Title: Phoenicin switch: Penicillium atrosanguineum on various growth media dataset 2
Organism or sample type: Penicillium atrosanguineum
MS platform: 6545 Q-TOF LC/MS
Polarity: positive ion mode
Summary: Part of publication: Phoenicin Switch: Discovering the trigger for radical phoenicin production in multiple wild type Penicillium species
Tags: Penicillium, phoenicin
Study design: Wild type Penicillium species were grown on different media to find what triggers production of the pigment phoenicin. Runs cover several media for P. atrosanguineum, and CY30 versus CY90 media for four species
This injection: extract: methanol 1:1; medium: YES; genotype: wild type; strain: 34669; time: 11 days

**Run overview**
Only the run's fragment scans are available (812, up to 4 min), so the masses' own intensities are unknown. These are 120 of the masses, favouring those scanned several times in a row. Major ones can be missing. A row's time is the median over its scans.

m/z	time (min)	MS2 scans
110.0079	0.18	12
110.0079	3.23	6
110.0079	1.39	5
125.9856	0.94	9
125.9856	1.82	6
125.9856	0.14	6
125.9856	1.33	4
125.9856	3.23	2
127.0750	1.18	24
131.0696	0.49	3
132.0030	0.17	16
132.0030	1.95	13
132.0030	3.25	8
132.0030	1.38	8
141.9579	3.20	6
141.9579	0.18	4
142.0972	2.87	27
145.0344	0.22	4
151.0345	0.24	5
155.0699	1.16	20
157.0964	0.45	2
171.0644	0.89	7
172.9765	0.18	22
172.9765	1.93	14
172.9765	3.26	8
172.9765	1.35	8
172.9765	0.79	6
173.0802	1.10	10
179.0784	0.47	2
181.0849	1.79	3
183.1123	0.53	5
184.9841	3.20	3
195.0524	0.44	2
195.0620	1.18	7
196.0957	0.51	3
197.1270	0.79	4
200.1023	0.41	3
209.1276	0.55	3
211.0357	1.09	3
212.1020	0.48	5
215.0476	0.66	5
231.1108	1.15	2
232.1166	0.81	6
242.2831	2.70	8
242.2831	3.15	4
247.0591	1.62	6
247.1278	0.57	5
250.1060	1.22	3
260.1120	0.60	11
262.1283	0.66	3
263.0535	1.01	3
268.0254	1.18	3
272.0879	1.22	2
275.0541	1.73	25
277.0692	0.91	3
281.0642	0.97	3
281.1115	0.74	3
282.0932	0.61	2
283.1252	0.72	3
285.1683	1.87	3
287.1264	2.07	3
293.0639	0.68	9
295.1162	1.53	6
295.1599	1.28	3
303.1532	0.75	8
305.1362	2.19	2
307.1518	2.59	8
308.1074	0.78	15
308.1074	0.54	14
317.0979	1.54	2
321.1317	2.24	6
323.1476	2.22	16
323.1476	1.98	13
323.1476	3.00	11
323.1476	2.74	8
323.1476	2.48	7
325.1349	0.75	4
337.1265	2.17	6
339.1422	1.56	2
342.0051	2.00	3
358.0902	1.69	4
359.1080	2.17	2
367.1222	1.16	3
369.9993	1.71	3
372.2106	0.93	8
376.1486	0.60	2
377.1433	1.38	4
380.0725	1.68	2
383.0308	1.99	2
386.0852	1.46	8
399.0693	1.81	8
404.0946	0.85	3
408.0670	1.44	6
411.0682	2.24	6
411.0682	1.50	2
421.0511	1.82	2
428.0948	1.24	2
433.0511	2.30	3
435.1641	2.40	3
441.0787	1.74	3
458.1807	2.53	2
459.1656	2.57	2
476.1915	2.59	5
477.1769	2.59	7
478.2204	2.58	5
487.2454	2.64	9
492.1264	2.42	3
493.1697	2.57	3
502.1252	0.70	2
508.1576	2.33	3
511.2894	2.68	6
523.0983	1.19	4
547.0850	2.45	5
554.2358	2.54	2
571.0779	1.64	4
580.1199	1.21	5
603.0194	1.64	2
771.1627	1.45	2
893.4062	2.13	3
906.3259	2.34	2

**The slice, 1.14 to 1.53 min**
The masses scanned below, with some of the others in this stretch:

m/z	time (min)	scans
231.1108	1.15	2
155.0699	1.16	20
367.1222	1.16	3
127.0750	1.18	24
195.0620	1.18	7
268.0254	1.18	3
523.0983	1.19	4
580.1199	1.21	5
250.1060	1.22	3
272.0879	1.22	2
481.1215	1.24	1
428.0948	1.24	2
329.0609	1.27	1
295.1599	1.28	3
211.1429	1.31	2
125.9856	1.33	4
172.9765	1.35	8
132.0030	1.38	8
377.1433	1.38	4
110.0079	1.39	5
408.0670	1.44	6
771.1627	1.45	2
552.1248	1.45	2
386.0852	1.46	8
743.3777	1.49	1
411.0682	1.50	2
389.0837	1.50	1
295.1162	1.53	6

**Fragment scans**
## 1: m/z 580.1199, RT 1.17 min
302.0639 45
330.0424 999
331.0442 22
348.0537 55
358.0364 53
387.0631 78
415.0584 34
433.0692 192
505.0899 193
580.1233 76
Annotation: Tentative composition C24H26N3O12S+. A better scan would help confirm this. Estimated probability 0.71.
Annotated peaks:
505.0899 C22H21N2O10S+ (C2H5NO2 lost)
580.1233 precursor

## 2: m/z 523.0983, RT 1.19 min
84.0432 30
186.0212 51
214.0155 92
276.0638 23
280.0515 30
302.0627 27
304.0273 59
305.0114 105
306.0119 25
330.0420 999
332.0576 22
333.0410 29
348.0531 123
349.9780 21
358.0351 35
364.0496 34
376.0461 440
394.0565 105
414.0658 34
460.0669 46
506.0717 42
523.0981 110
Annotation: Mass differences fit C5H7NO3 to 394.0565. Tentative formulas, best first: C22H23N2O11S+, score 0.29. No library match.

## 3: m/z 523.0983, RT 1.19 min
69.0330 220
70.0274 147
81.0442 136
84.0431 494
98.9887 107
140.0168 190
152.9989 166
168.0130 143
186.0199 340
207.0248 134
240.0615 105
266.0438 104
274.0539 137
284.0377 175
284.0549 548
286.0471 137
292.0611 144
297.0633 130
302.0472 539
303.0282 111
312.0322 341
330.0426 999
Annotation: Low-mass fragments fit 70.0274 C3H4NO+. No confident formula. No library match.

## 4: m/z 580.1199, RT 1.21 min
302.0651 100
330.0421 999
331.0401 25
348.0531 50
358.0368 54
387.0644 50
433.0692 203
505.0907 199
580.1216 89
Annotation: Ion C24H26N3O12S+, likely [M+H]+ of C24H25N3O12S; structure open. Estimated probability 0.91. Class: Carboxylic acids and derivatives. A better scan would help confirm this.
Annotated peaks:
505.0907 C22H21N2O10S+ (C2H5NO2 lost)
580.1216 precursor

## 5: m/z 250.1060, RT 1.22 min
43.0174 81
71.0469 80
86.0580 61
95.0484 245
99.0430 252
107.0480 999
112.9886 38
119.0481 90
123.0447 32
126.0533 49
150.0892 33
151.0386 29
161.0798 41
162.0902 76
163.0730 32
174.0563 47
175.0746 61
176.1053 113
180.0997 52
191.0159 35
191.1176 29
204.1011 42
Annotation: Tentative composition C13H16NO4+. A better scan would help confirm this. Estimated probability 0.82.
Annotated peaks:
43.0174 C2H3O+
86.0580 C4H8NO+ (C9H8O3 lost)
95.0484 C6H7O+ (C7H9NO3 lost)
99.0430 C5H7O2+ (C8H9NO2 lost)
107.0480 C7H7O+ (C6H9NO3 lost)
119.0481 C8H7O+ (C5H9NO3 lost)
126.0533 C6H8NO2+ (C7H8O2 lost)
161.0798 C7H13O4+ (C6H3N lost)
162.0902 C10H12NO+ (C3H4O3 lost)
174.0563 C10H8NO2+ (C3H8O2 lost)
175.0746 C11H11O2+ (C2H5NO2 lost)
176.1053 C11H14NO+ (C2H2O3 lost)
180.0997 C10H14NO2+ (C3H2O2 lost)
204.1011 C12H14NO2+ (CH2O2 lost)

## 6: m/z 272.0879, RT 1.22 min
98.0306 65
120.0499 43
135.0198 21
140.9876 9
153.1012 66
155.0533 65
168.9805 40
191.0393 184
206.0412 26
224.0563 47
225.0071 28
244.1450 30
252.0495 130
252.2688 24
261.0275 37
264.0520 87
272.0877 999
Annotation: Tentative composition C13H15NNaO4+. Another ion of the same compound would help confirm this.

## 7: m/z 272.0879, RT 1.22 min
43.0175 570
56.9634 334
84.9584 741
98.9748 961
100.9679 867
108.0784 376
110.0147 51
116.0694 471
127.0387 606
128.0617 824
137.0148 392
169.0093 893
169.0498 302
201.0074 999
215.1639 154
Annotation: Tentative composition C13H15NNaO4+. Another ion of the same compound would help confirm this. Much of the strong signal is not assigned to this ion.

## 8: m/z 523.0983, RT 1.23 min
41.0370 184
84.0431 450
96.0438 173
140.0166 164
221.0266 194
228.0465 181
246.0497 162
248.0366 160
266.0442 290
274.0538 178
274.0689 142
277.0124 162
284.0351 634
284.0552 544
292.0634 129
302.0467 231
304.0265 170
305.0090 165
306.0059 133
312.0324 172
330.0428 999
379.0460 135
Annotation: Low-mass fragments fit 41.0370 C3H5+. No confident formula. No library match.

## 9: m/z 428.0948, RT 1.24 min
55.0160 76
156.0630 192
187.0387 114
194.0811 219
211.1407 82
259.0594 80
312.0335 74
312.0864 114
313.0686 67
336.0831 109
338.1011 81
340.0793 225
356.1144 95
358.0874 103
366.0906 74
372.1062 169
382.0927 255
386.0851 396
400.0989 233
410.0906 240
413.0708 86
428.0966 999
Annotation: Mass differences fit CO to 400.0989, C2H2O to 386.0851. Low-mass fragments fit 55.0160 C3H3O+. Tentative formulas, best first: C21H18NO9+, score 0.36. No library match.

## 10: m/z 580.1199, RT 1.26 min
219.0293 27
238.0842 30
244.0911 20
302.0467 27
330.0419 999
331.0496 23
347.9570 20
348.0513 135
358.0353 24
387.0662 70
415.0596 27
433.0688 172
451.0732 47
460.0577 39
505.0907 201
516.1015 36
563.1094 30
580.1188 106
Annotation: Ion C24H26N3O12S+, likely [M+H]+ of C24H25N3O12S; structure open. Estimated probability 0.91. Class: Carboxylic acids and derivatives. A better scan would help confirm this.
Annotated peaks:
505.0907 C22H21N2O10S+ (C2H5NO2 lost)
580.1188 precursor

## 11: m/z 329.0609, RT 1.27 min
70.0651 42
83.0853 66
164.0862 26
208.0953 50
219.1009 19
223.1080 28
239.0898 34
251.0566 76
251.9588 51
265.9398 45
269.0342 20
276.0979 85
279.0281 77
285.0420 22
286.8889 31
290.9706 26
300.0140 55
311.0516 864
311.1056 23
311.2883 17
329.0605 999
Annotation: Tentative composition C17H13O7+. A better scan would help confirm this. Estimated probability 0.62.
Structure candidates for C17H12O7 [M+H]+, most likely first:
Aflatoxin M1, COc1cc2c(c3oc(=O)c4c(c13)CCC4=O)C1(O)C=COC1O2, p=19%
not listed, p=81%
Annotated peaks:
311.0516 C17H11O6+ (H2O lost)

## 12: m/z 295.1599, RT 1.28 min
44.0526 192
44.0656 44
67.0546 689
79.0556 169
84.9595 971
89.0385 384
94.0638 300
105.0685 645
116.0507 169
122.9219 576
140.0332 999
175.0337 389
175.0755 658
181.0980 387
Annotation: Low-mass fragments fit 79.0556 C6H7+, 67.0546 C5H7+. No confident formula. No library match.

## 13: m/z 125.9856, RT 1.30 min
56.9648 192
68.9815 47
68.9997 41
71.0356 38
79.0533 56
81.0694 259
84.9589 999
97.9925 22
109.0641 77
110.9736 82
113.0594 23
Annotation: Likely inorganic or metal-containing ion. A better scan would help confirm this. Estimated probability 0.64.

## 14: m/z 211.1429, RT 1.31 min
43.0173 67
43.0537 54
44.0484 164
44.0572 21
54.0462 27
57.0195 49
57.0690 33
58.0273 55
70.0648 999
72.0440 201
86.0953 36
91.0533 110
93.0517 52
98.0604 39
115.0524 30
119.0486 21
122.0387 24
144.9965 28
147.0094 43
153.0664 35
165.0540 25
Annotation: Tentatively Cyclo(proline-leucine), CC(C)CC1NC(=O)C2CCCN2C1=O or a related isomer (C11H18N2O2, [M+H]+). Estimated probability 0.62. Class: Carboxylic acids and derivatives.
Annotated peaks:
43.0173 C2H3O+ (C9H16N2O lost)
43.0537 C3H7+ (C8H12N2O2 lost)
44.0484 C2H6N+ (C9H13NO2 lost)
58.0273 C2H4NO+ (C9H15NO lost)
70.0648 C4H8N+ (C7H11NO2 lost)
72.0440 C3H6NO+ (C8H13NO lost)
91.0533 C7H7+ (C4H12N2O2 lost)

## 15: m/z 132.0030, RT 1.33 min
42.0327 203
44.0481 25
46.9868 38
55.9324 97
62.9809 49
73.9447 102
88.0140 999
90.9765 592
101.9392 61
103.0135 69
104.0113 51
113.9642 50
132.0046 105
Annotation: Reads as salt cluster ion (C3H4NO2Na2+). A better scan would help confirm this. Estimated probability 0.95.

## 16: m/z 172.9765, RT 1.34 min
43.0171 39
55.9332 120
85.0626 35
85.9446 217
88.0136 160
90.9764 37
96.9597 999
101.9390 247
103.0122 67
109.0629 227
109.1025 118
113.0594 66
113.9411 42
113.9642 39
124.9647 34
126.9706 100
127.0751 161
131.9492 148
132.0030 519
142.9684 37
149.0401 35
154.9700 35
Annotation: Likely inorganic or metal-containing ion. Estimated probability 0.80.

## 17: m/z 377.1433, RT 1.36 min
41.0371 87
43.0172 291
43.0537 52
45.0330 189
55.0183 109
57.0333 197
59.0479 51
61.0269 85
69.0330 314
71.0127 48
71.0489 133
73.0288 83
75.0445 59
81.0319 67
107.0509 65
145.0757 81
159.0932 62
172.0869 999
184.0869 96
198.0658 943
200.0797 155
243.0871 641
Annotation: C17H20N4O6, seen as [M+H]+. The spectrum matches Riboflavin, Cc1cc2nc3c(=O)[nH]c(=O)nc-3n(CC(O)C(O)C(O)CO)c2cc1C (MSI level 2). Regioisomers cannot be ruled out by MS2. (Organoheterocyclic compounds / Pteridines and derivatives).
Annotated peaks:
41.0371 C3H5+
43.0172 C2H3O+
43.0537 C3H7+
45.0330 C2H5O+
55.0183 C3H3O+
57.0333 C3H5O+
59.0479 C3H7O+
69.0330 C4H5O+
71.0127 C3H3O2+
71.0489 C4H7O+
73.0288 C3H5O2+
75.0445 C3H7O2+
145.0757 C9H9N2+
172.0869 C10H10N3+
184.0869 C11H10N3+ (C6H11NO6 lost)
198.0658 C11H8N3O+ (C6H13NO5 lost)
200.0797 C11H10N3O+ (C6H11NO5 lost)

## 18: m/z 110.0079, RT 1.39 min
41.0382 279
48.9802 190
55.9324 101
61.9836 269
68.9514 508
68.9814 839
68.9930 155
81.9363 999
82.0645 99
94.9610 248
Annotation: Likely inorganic or metal-containing ion. Estimated probability 0.80.

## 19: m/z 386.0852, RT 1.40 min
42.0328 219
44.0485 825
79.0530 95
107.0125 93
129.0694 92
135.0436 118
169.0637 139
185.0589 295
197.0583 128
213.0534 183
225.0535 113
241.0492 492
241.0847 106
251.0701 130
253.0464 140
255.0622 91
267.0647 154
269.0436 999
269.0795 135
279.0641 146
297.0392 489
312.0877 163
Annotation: Likely metal adduct ion. Estimated probability 0.67.

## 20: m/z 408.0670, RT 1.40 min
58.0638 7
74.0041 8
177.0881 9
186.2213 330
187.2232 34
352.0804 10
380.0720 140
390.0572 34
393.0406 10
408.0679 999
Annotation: Tentative composition C19H15NNaO8+. Another ion of the same compound would help confirm this.

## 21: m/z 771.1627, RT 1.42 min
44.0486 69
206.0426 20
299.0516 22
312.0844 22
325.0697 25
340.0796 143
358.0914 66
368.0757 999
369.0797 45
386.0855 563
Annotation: Tentative composition C38H31N2O16+. Estimated probability 0.51.
Annotated peaks:
44.0486 C2H6N+
340.0796 C18H14NO6+
358.0914 C18H16NO7+
368.0757 C19H14NO7+
386.0855 C19H16NO8+

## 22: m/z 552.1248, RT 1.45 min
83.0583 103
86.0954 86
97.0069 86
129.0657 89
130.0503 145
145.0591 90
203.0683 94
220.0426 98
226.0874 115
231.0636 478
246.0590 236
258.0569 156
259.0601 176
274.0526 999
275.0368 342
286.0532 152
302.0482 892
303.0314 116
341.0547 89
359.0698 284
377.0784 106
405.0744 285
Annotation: Low-mass fragments fit 145.0591 C5H9N2O3+, 86.0954 C5H12N+. No confident formula. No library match.

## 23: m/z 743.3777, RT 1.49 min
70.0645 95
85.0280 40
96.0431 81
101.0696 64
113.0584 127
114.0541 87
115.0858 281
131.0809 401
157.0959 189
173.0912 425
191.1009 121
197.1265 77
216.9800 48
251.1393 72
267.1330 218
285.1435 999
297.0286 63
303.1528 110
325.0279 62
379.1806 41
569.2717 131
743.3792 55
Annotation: Low-mass fragments fit 115.0858 C5H11N2O+, 101.0696 C4H9N2O+, 70.0645 C4H8N+. No confident formula. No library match.

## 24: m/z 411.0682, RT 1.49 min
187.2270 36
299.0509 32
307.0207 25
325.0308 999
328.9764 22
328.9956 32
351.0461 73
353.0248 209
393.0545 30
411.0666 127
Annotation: Ion C19H16NaO9+, likely [M+Na]+ of C19H16O9; structure open. Another ion of the same compound would help confirm this. Estimated probability 0.88.
Annotated peaks:
351.0461 C17H12NaO7+ (C2H4O2 lost)
411.0666 precursor

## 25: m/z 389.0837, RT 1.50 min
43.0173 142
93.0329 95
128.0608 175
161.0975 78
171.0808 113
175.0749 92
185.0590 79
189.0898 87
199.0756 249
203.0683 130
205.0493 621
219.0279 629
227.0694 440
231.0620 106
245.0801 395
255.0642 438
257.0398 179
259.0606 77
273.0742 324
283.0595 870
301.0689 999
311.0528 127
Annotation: Comes out with scan 24, and together they fit one molecule, C19H16O9, as [M+Na]+ there and [M+H]+ here. That would make the ion C19H17O9+.
Annotated peaks:
43.0173 C2H3O+
93.0329 C6H5O+
161.0975 C11H13O+
171.0808 C12H11O+
175.0749 C11H11O2+
185.0590 C12H9O2+
189.0898 C12H13O2+ (C7H4O7 lost)
199.0756 C13H11O2+ (C6H6O7 lost)
203.0683 C12H11O3+ (C7H6O6 lost)
205.0493 C11H9O4+ (C8H8O5 lost)
219.0279 C11H7O5+ (C8H10O4 lost)
227.0694 C14H11O3+ (C5H6O6 lost)
231.0620 C13H11O4+ (C6H6O5 lost)
245.0801 C14H13O4+ (C5H4O5 lost)
255.0642 C15H11O4+ (C4H6O5 lost)
259.0606 C14H11O5+ (C5H6O4 lost)
273.0742 C15H13O5+ (C4H4O4 lost)
283.0595 C16H11O5+ (C3H6O4 lost)
301.0689 C16H13O6+ (C3H4O3 lost)
311.0528 C17H11O6+ (C2H6O3 lost)

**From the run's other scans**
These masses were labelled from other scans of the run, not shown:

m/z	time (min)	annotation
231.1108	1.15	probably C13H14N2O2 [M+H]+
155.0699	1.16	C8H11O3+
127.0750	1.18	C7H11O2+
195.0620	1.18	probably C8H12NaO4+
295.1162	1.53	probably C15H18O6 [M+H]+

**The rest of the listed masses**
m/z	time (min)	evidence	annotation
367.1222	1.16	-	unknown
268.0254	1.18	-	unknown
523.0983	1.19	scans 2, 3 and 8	unknown
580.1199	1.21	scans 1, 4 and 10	probably C24H25N3O12S [M+H]+
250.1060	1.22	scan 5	tentatively C13H16NO4+
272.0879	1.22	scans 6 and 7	tentatively C13H15NNaO4+
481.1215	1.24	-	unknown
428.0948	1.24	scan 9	unknown
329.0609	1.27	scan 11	tentatively C17H13O7+
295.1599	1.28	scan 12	unknown
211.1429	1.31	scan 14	tentatively Cyclo(proline-leucine) or an isomer, C11H18N2O2 [M+H]+
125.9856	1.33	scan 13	probably an inorganic or metal-containing ion
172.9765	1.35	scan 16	probably an inorganic or metal-containing ion
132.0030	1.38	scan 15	probably a salt cluster ion
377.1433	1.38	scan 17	putatively Riboflavin, C17H20N4O6 [M+H]+
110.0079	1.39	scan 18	probably an inorganic or metal-containing ion
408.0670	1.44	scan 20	tentatively C19H15NNaO8+
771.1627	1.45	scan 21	tentatively C38H31N2O16+
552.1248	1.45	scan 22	unknown
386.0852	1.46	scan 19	probably a metal adduct ion
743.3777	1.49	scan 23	unknown
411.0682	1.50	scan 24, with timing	probably [M+Na]+ of the molecule that gives 389.0837 (C19H16O9)
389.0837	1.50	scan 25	probably C19H16O9 [M+H]+

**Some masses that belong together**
- At 1.50 min, 2 masses probably come from one molecule, C19H16O9: 389.0837 [M+H]+ and 411.0682 [M+Na]+.